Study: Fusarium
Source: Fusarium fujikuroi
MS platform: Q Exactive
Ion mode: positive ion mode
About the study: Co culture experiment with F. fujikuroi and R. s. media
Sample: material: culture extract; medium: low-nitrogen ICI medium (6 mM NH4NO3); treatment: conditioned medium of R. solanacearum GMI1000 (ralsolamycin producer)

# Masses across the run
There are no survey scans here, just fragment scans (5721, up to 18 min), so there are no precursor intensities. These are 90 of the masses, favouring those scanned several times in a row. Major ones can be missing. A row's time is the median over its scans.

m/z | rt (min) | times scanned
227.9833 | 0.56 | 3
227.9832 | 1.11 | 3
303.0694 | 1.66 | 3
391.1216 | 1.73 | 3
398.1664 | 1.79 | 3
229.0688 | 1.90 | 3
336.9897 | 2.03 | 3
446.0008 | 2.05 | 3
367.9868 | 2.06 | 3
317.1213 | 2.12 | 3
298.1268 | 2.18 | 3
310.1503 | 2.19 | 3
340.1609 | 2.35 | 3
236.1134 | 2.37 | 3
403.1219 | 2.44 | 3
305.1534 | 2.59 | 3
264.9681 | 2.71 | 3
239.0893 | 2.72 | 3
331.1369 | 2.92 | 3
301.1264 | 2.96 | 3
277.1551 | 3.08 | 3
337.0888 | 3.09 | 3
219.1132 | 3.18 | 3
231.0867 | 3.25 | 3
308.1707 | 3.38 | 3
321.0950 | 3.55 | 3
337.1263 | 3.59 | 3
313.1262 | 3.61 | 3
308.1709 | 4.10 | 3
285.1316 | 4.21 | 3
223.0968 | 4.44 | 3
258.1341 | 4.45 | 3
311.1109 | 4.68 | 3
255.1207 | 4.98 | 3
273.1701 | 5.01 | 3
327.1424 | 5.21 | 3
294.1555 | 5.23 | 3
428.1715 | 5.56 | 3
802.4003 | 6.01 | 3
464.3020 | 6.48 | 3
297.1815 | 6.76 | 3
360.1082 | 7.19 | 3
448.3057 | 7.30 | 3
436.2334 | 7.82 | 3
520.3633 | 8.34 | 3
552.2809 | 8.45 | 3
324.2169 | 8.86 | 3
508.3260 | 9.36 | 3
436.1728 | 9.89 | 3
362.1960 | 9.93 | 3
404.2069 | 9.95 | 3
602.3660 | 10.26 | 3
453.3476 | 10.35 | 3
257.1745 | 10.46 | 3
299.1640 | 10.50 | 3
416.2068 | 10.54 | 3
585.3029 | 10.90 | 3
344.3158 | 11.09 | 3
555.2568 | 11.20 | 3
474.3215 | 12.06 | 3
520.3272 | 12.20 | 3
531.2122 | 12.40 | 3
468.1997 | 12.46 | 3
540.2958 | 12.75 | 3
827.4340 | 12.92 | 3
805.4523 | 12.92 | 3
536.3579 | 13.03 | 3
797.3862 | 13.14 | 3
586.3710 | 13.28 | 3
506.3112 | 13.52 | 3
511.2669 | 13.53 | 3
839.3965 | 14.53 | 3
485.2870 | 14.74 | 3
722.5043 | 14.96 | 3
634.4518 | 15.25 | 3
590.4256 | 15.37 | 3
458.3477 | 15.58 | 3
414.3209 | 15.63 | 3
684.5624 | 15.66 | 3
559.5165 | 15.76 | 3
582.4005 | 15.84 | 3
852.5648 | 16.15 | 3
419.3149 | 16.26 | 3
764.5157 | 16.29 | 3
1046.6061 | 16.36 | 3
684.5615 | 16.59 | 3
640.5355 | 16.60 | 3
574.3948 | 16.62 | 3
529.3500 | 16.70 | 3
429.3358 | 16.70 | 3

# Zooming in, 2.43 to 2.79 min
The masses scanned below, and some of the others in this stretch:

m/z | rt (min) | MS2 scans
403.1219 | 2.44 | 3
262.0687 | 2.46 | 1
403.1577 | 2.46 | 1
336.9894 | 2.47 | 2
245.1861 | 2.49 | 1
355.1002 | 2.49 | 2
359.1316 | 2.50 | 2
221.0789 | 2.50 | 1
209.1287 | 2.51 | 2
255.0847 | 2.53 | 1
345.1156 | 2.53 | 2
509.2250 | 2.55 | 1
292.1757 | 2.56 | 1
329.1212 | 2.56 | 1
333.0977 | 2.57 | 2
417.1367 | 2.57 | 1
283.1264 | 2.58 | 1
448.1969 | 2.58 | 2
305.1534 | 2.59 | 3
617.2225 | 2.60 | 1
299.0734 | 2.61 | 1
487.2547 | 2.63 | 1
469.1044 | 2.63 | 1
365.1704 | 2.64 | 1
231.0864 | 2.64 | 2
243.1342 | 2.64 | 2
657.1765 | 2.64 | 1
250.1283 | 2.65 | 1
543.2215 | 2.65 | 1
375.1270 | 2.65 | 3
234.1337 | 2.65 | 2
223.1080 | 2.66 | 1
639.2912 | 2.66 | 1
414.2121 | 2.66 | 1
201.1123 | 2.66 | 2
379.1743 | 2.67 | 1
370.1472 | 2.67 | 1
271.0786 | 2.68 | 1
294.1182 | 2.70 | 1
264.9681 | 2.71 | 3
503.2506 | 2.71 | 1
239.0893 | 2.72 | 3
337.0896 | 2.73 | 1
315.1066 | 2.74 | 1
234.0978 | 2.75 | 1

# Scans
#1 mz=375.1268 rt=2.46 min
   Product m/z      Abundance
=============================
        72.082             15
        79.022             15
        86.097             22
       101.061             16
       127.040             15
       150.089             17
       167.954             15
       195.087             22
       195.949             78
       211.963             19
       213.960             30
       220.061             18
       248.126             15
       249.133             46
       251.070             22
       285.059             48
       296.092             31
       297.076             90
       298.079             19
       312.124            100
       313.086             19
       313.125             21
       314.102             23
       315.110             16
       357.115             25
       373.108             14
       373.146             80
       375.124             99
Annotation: Fragments with one fitting formula: 127.040 C6H7O3+, 101.061 C5H9O2+, 86.097 C5H12N+. No formula scored well. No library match.

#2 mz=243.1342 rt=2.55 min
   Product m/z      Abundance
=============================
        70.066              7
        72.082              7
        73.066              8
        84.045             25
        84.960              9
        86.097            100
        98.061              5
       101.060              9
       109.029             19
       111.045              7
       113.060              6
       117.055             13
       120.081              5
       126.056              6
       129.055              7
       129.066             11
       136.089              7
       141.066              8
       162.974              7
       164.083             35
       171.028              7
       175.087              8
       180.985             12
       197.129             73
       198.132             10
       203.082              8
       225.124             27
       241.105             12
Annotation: C11H19N2O4+; most likely C11H18N2O4 as [M+H]+. No structure assigned.
Peak formulas, by exact mass: 70.066: C4H8N+ | 72.082: C4H10N+ | 73.066: C4H9O+ | 84.045: C4H6NO+ | 86.097: C5H12N+ | 98.061: C5H8NO+ | 101.060: C5H9O2+ | 109.029: C6H5O2+ | 111.045: C6H7O2+ | 113.060: C6H9O2+ | 117.055: C5H9O3+ | 120.081: C8H10N+ | 126.056: C6H8NO2+ | 129.055: C6H9O3+ | 129.066: C5H9N2O2+ | 141.066: C6H9N2O2+ | 164.083: C10H12O2+• | 175.087: C10H11N2O+ | 197.129: C10H17N2O2+ (CH2O2 lost) | 225.124: C11H17N2O3+ (H2O lost)

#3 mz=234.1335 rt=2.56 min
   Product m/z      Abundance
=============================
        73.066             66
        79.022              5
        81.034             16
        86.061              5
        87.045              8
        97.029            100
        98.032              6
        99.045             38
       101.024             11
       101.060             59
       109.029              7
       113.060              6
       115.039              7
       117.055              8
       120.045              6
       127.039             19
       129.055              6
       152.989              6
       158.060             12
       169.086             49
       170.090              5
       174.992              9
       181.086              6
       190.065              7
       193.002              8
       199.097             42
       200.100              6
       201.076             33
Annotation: Tentative composition C10H20NO5+. This scan alone may not settle the call.
Peak formulas, by exact mass: 73.066: C4H9O+ | 81.034: C5H5O+ | 86.061: C4H8NO+ | 87.045: C4H7O2+ | 97.029: C5H5O2+ | 99.045: C5H7O2+ | 101.024: C4H5O3+ | 101.060: C5H9O2+ | 109.029: C6H5O2+ | 113.060: C6H9O2+ | 115.039: C5H7O3+ | 117.055: C5H9O3+ | 120.045: C7H6NO+ | 127.039: C6H7O3+ | 129.055: C6H9O3+ | 169.086: C9H13O3+ | 181.086: C10H13O3+ (2 H2O + NH3 lost) | 199.097: C10H15O4+ (H2O + NH3 lost)

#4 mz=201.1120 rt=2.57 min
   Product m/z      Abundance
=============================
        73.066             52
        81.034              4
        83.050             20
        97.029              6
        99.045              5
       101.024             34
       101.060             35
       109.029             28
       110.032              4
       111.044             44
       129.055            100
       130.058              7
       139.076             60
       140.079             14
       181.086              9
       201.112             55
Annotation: Composition C10H17O4+; not identified further.
Peak formulas, by exact mass: 73.066: C4H9O+ | 81.034: C5H5O+ | 83.050: C5H7O+ | 97.029: C5H5O2+ | 99.045: C5H7O2+ | 101.024: C4H5O3+ | 101.060: C5H9O2+ | 109.029: C6H5O2+ | 111.044: C6H7O2+ (C4H10O2 lost) | 129.055: C6H9O3+ (C4H8O lost) | 139.076: C8H11O2+ (C2H6O2 lost) | 201.112: precursor
Possible structures for C10H16O4 [M+H]+ (probability): 0.10 1,6-dioxacyclododecane-7,12-dione, O=C1CCCCC(=O)OCCCCO1 | 0.90 none of these

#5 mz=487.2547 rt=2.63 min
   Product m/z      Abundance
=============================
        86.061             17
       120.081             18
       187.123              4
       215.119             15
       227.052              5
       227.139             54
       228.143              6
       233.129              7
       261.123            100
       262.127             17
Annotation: Composition C25H35N4O6+; not identified further. Likely class: Carboxylic acids and derivatives.
Peak formulas, by exact mass: 86.061: C4H8NO+ | 120.081: C8H10N+ | 187.123: C12H15N2+ | 215.119: C13H15N2O+ | 227.139: C11H19N2O3+ | 233.129: C13H17N2O2+ | 261.123: C14H17N2O3+

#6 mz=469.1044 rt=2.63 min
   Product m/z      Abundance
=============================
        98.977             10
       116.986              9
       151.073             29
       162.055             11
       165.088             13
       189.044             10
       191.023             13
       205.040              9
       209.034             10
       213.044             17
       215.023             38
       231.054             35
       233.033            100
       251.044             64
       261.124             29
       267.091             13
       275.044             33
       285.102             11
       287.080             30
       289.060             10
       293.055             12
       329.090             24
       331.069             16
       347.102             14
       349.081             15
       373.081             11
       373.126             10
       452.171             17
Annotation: No formula scored well. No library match.

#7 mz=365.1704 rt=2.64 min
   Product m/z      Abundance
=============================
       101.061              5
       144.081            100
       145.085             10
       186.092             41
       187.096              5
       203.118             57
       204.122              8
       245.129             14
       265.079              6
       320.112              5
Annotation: [M+H]+ of C18H24N2O6; a weak lead is CC(=O)NCCc1cn(C2OC(CO)C(O)C(O)C2O)c2ccccc12 or something close to it.
Peak formulas, by exact mass: 101.061: C5H9O2+ | 144.081: C10H10N+ | 186.092: C12H12NO+ | 203.118: C12H15N2O+ | 245.129: C14H17N2O2+
Possible structures for C18H24N2O6 [M+H]+ (probability): 0.29 CC(=O)NCCc1cn(C2OC(CO)C(O)C(O)C2O)c2ccccc12 | 0.71 none of these

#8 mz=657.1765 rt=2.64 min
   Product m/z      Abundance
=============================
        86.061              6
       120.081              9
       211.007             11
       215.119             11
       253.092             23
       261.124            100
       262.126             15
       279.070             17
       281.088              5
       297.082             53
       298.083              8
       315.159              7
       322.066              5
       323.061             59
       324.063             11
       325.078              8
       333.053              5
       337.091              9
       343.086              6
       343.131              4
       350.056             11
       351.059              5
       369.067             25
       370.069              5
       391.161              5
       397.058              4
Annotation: Fragments with one fitting formula: 120.081 C8H10N+, 86.061 C4H8NO+. No formula scored well. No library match.

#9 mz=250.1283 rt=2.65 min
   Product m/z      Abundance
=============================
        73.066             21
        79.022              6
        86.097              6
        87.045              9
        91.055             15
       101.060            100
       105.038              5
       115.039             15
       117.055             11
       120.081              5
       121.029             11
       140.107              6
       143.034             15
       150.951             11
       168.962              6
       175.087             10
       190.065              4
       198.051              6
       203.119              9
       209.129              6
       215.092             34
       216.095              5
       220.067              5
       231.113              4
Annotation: C10H20NO6+; most likely C10H16O6 as [M+NH4]+. No structure assigned.
Peak formulas, by exact mass: 73.066: C4H9O+ | 87.045: C4H7O2+ | 91.055: C7H7+ | 101.060: C5H9O2+ | 115.039: C5H7O3+ | 117.055: C5H9O3+ | 121.029: C7H5O2+ | 215.092: C10H15O5+ (H2O + NH3 lost)

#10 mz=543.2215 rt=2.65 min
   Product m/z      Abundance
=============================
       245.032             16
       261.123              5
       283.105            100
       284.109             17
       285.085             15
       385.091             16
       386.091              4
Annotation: Tentative composition C28H32N4NaO6+.
Peak formulas, by exact mass: 261.123: C14H17N2O3+ | 385.091: C19H14N4NaO4+

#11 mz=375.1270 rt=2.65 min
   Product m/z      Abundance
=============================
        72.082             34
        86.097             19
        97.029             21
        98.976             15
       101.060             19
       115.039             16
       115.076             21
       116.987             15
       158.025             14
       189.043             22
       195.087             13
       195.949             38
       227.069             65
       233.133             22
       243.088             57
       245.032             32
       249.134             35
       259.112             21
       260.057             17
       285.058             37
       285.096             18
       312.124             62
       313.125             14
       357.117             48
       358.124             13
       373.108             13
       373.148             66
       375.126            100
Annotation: Losses from the precursor: H2O to 357.117. Fragments with one fitting formula: 115.076 C6H11O2+, 115.039 C5H7O3+, 101.060 C5H9O2+, 97.029 C5H5O2+, 86.097 C5H12N+, 72.082 C4H10N+. No formula scored well. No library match.

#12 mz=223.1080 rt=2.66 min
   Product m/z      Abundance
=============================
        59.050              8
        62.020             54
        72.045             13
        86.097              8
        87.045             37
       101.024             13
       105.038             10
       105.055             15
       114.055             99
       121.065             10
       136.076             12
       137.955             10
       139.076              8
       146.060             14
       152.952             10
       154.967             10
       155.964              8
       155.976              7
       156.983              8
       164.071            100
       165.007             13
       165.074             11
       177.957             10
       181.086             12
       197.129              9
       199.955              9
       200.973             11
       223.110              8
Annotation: Tentative composition C11H15N2O3+.
Peak formulas, by exact mass: 72.045: C3H6NO+ | 86.097: C5H12N+ | 87.045: C4H7O2+ | 101.024: C4H5O3+ | 105.055: C4H9O3+ | 114.055: C5H8NO2+ | 121.065: C8H9O+ | 136.076: C8H10NO+ (C3H5NO2 lost) | 139.076: C8H11O2+ (C3H4N2O lost) | 146.060: C9H8NO+ (C2H7NO2 lost) | 164.071: C9H10NO2+ (C2H5NO lost) | 181.086: C10H13O3+ (CH2N2 lost) | 223.110: precursor
Possible structures for C11H14N2O3 [M+H]+ (probability): 0.20 N-[3-(2-amino-4-hydroxyphenyl)-3-oxopropyl]acetamide, CC(=O)NCCC(=O)c1ccc(O)cc1N | 0.03 CC(=O)NCCC(=O)c1cccc(O)c1N | 0.77 none of these

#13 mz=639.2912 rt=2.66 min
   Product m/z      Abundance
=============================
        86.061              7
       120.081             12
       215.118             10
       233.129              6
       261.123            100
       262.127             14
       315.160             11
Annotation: Fragments with one fitting formula: 120.081 C8H10N+, 86.061 C4H8NO+. No formula scored well. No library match.

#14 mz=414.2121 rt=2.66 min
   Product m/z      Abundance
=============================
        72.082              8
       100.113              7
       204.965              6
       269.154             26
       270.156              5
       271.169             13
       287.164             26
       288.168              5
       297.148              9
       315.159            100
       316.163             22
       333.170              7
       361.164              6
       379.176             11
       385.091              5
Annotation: C20H32NO8+; most likely C20H28O8 as [M+NH4]+. No structure assigned. Likely class: Prenol lipids.
Peak formulas, by exact mass: 269.154: C18H21O2+ | 271.169: C18H23O2+ | 287.164: C18H23O3+ | 297.148: C19H21O3+ | 315.159: C19H23O4+ | 333.170: C19H25O5+ | 361.164: C20H25O6+ (2 H2O + NH3 lost) | 379.176: C20H27O7+ (H2O + NH3 lost)

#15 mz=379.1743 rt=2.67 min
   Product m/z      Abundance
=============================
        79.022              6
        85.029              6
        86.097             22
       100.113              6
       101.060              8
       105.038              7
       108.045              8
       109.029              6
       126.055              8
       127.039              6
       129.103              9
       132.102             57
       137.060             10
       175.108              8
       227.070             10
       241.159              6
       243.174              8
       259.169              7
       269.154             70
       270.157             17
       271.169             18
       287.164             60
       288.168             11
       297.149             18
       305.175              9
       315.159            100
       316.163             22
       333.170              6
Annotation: Comes out with scan 14, and together they fit one molecule, C20H28O8, as [M+NH4]+ there and [M+H-H2O]+ here. Without that clue: Losses from the precursor: CH2O2 + H2O to 315.159. Fragments with one fitting formula: 132.102 C6H14NO2+, 129.103 C6H13N2O+, 127.039 C6H7O3+, 126.055 C6H8NO2+, 109.029 C6H5O2+, 108.045 C6H6NO+, 101.060 C5H9O2+, 100.113 C6H14N+, 86.097 C5H12N+, 85.029 C4H5O2+. No formula scored well. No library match.

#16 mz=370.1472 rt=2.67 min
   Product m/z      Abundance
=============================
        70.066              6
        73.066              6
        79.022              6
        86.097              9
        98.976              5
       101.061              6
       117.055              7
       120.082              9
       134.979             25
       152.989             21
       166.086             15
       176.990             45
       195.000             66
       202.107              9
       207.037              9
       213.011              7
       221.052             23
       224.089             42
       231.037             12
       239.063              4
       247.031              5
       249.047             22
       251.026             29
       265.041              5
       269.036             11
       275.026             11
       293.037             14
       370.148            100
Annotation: Losses from the precursor: C6H10O4 to 224.089. Fragments with one fitting formula: 120.082 C8H10N+, 117.055 C5H9O3+, 101.061 C5H9O2+, 86.097 C5H12N+, 73.066 C4H9O+. No formula scored well. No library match.

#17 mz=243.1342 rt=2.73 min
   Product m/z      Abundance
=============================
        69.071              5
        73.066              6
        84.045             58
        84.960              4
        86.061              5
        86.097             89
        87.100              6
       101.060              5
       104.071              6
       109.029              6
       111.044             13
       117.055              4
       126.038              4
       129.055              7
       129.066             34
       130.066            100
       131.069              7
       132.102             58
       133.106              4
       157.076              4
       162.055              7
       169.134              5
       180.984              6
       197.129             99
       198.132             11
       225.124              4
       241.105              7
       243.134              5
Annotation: Composition C11H19N2O4+; not identified further.
Peak formulas, by exact mass: 69.071: C5H9+ | 73.066: C4H9O+ | 84.045: C4H6NO+ | 86.061: C4H8NO+ | 86.097: C5H12N+ | 101.060: C5H9O2+ | 104.071: C4H10NO2+ | 109.029: C6H5O2+ | 111.044: C6H7O2+ | 117.055: C5H9O3+ | 129.055: C6H9O3+ | 129.066: C5H9N2O2+ | 130.066: C9H8N+ | 132.102: C6H14NO2+ | 157.076: C10H9N2+ | 162.055: C9H8NO2+ | 169.134: C9H17N2O+ (C2H2O3 lost) | 197.129: C10H17N2O2+ (CH2O2 lost) | 225.124: C11H17N2O3+ (H2O lost) | 243.134: precursor

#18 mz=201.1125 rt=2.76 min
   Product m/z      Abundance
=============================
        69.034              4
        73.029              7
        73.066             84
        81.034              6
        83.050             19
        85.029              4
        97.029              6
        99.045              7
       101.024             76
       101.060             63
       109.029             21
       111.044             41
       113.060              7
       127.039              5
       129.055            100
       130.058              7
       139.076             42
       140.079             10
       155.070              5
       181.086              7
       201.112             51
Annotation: Composition C10H17O4+; not identified further.
Peak formulas, by exact mass: 69.034: C4H5O+ | 73.029: C3H5O2+ | 73.066: C4H9O+ | 81.034: C5H5O+ | 83.050: C5H7O+ | 85.029: C4H5O2+ | 97.029: C5H5O2+ | 99.045: C5H7O2+ | 101.024: C4H5O3+ | 101.060: C5H9O2+ | 109.029: C6H5O2+ | 111.044: C6H7O2+ (C4H10O2 lost) | 113.060: C6H9O2+ (C4H8O2 lost) | 127.039: C6H7O3+ (C4H10O lost) | 129.055: C6H9O3+ (C4H8O lost) | 139.076: C8H11O2+ (C2H6O2 lost) | 155.070: C8H11O3+ (C2H6O lost) | 201.112: precursor

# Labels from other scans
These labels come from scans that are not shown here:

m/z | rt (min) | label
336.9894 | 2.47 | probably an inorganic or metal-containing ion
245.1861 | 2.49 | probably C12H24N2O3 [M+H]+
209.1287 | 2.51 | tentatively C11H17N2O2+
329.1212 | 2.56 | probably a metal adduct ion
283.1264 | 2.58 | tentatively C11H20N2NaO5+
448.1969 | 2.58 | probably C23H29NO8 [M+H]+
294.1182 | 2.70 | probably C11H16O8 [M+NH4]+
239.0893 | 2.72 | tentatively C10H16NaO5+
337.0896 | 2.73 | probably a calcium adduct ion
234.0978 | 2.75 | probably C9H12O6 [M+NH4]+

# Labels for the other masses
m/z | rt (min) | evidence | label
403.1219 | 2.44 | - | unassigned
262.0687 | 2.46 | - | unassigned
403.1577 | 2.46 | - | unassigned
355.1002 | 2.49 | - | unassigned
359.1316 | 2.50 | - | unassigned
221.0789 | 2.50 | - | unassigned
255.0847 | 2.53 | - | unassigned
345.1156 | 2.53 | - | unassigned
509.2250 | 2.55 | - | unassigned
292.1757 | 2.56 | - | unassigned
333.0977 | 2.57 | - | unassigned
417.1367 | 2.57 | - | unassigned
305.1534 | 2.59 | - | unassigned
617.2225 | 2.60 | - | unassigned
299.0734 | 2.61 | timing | probably [M+Na]+ of the molecule that gives 294.1182 (C11H16O8)
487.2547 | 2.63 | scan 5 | C25H35N4O6+
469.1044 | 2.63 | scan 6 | unassigned
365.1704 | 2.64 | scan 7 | tentatively CC(=O)NCCc1cn(C2OC(CO)C(O)C(O)C2O)c2ccccc12 or an isomer, C18H24N2O6 [M+H]+
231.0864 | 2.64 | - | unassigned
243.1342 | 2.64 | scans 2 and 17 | probably C11H18N2O4 [M+H]+
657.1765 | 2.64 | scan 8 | unassigned
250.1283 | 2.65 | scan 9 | probably C10H16O6 [M+NH4]+
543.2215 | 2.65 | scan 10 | tentatively C28H32N4NaO6+
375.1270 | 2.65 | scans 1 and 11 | unassigned
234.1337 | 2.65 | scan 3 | tentatively C10H20NO5+
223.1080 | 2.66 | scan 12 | tentatively C11H15N2O3+
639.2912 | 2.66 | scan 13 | unassigned
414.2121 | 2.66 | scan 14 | probably C20H28O8 [M+NH4]+
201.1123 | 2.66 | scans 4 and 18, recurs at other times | C10H17O4+ (perhaps background, or a peak's tail)
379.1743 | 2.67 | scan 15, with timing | probably [M+H-H2O]+ of the molecule that gives 414.2121 (C20H28O8)
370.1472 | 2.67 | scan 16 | unassigned
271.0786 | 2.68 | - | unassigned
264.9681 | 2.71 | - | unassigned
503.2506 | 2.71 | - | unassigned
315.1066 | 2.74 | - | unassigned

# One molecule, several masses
- At 2.66 min, 2 masses probably come from one molecule, C20H28O8: 414.2121 [M+NH4]+ and 379.1743 [M+H-H2O]+.
- At 2.70 min, 2 masses probably come from one molecule, C11H16O8: 294.1182 [M+NH4]+ and 299.0734 [M+Na]+.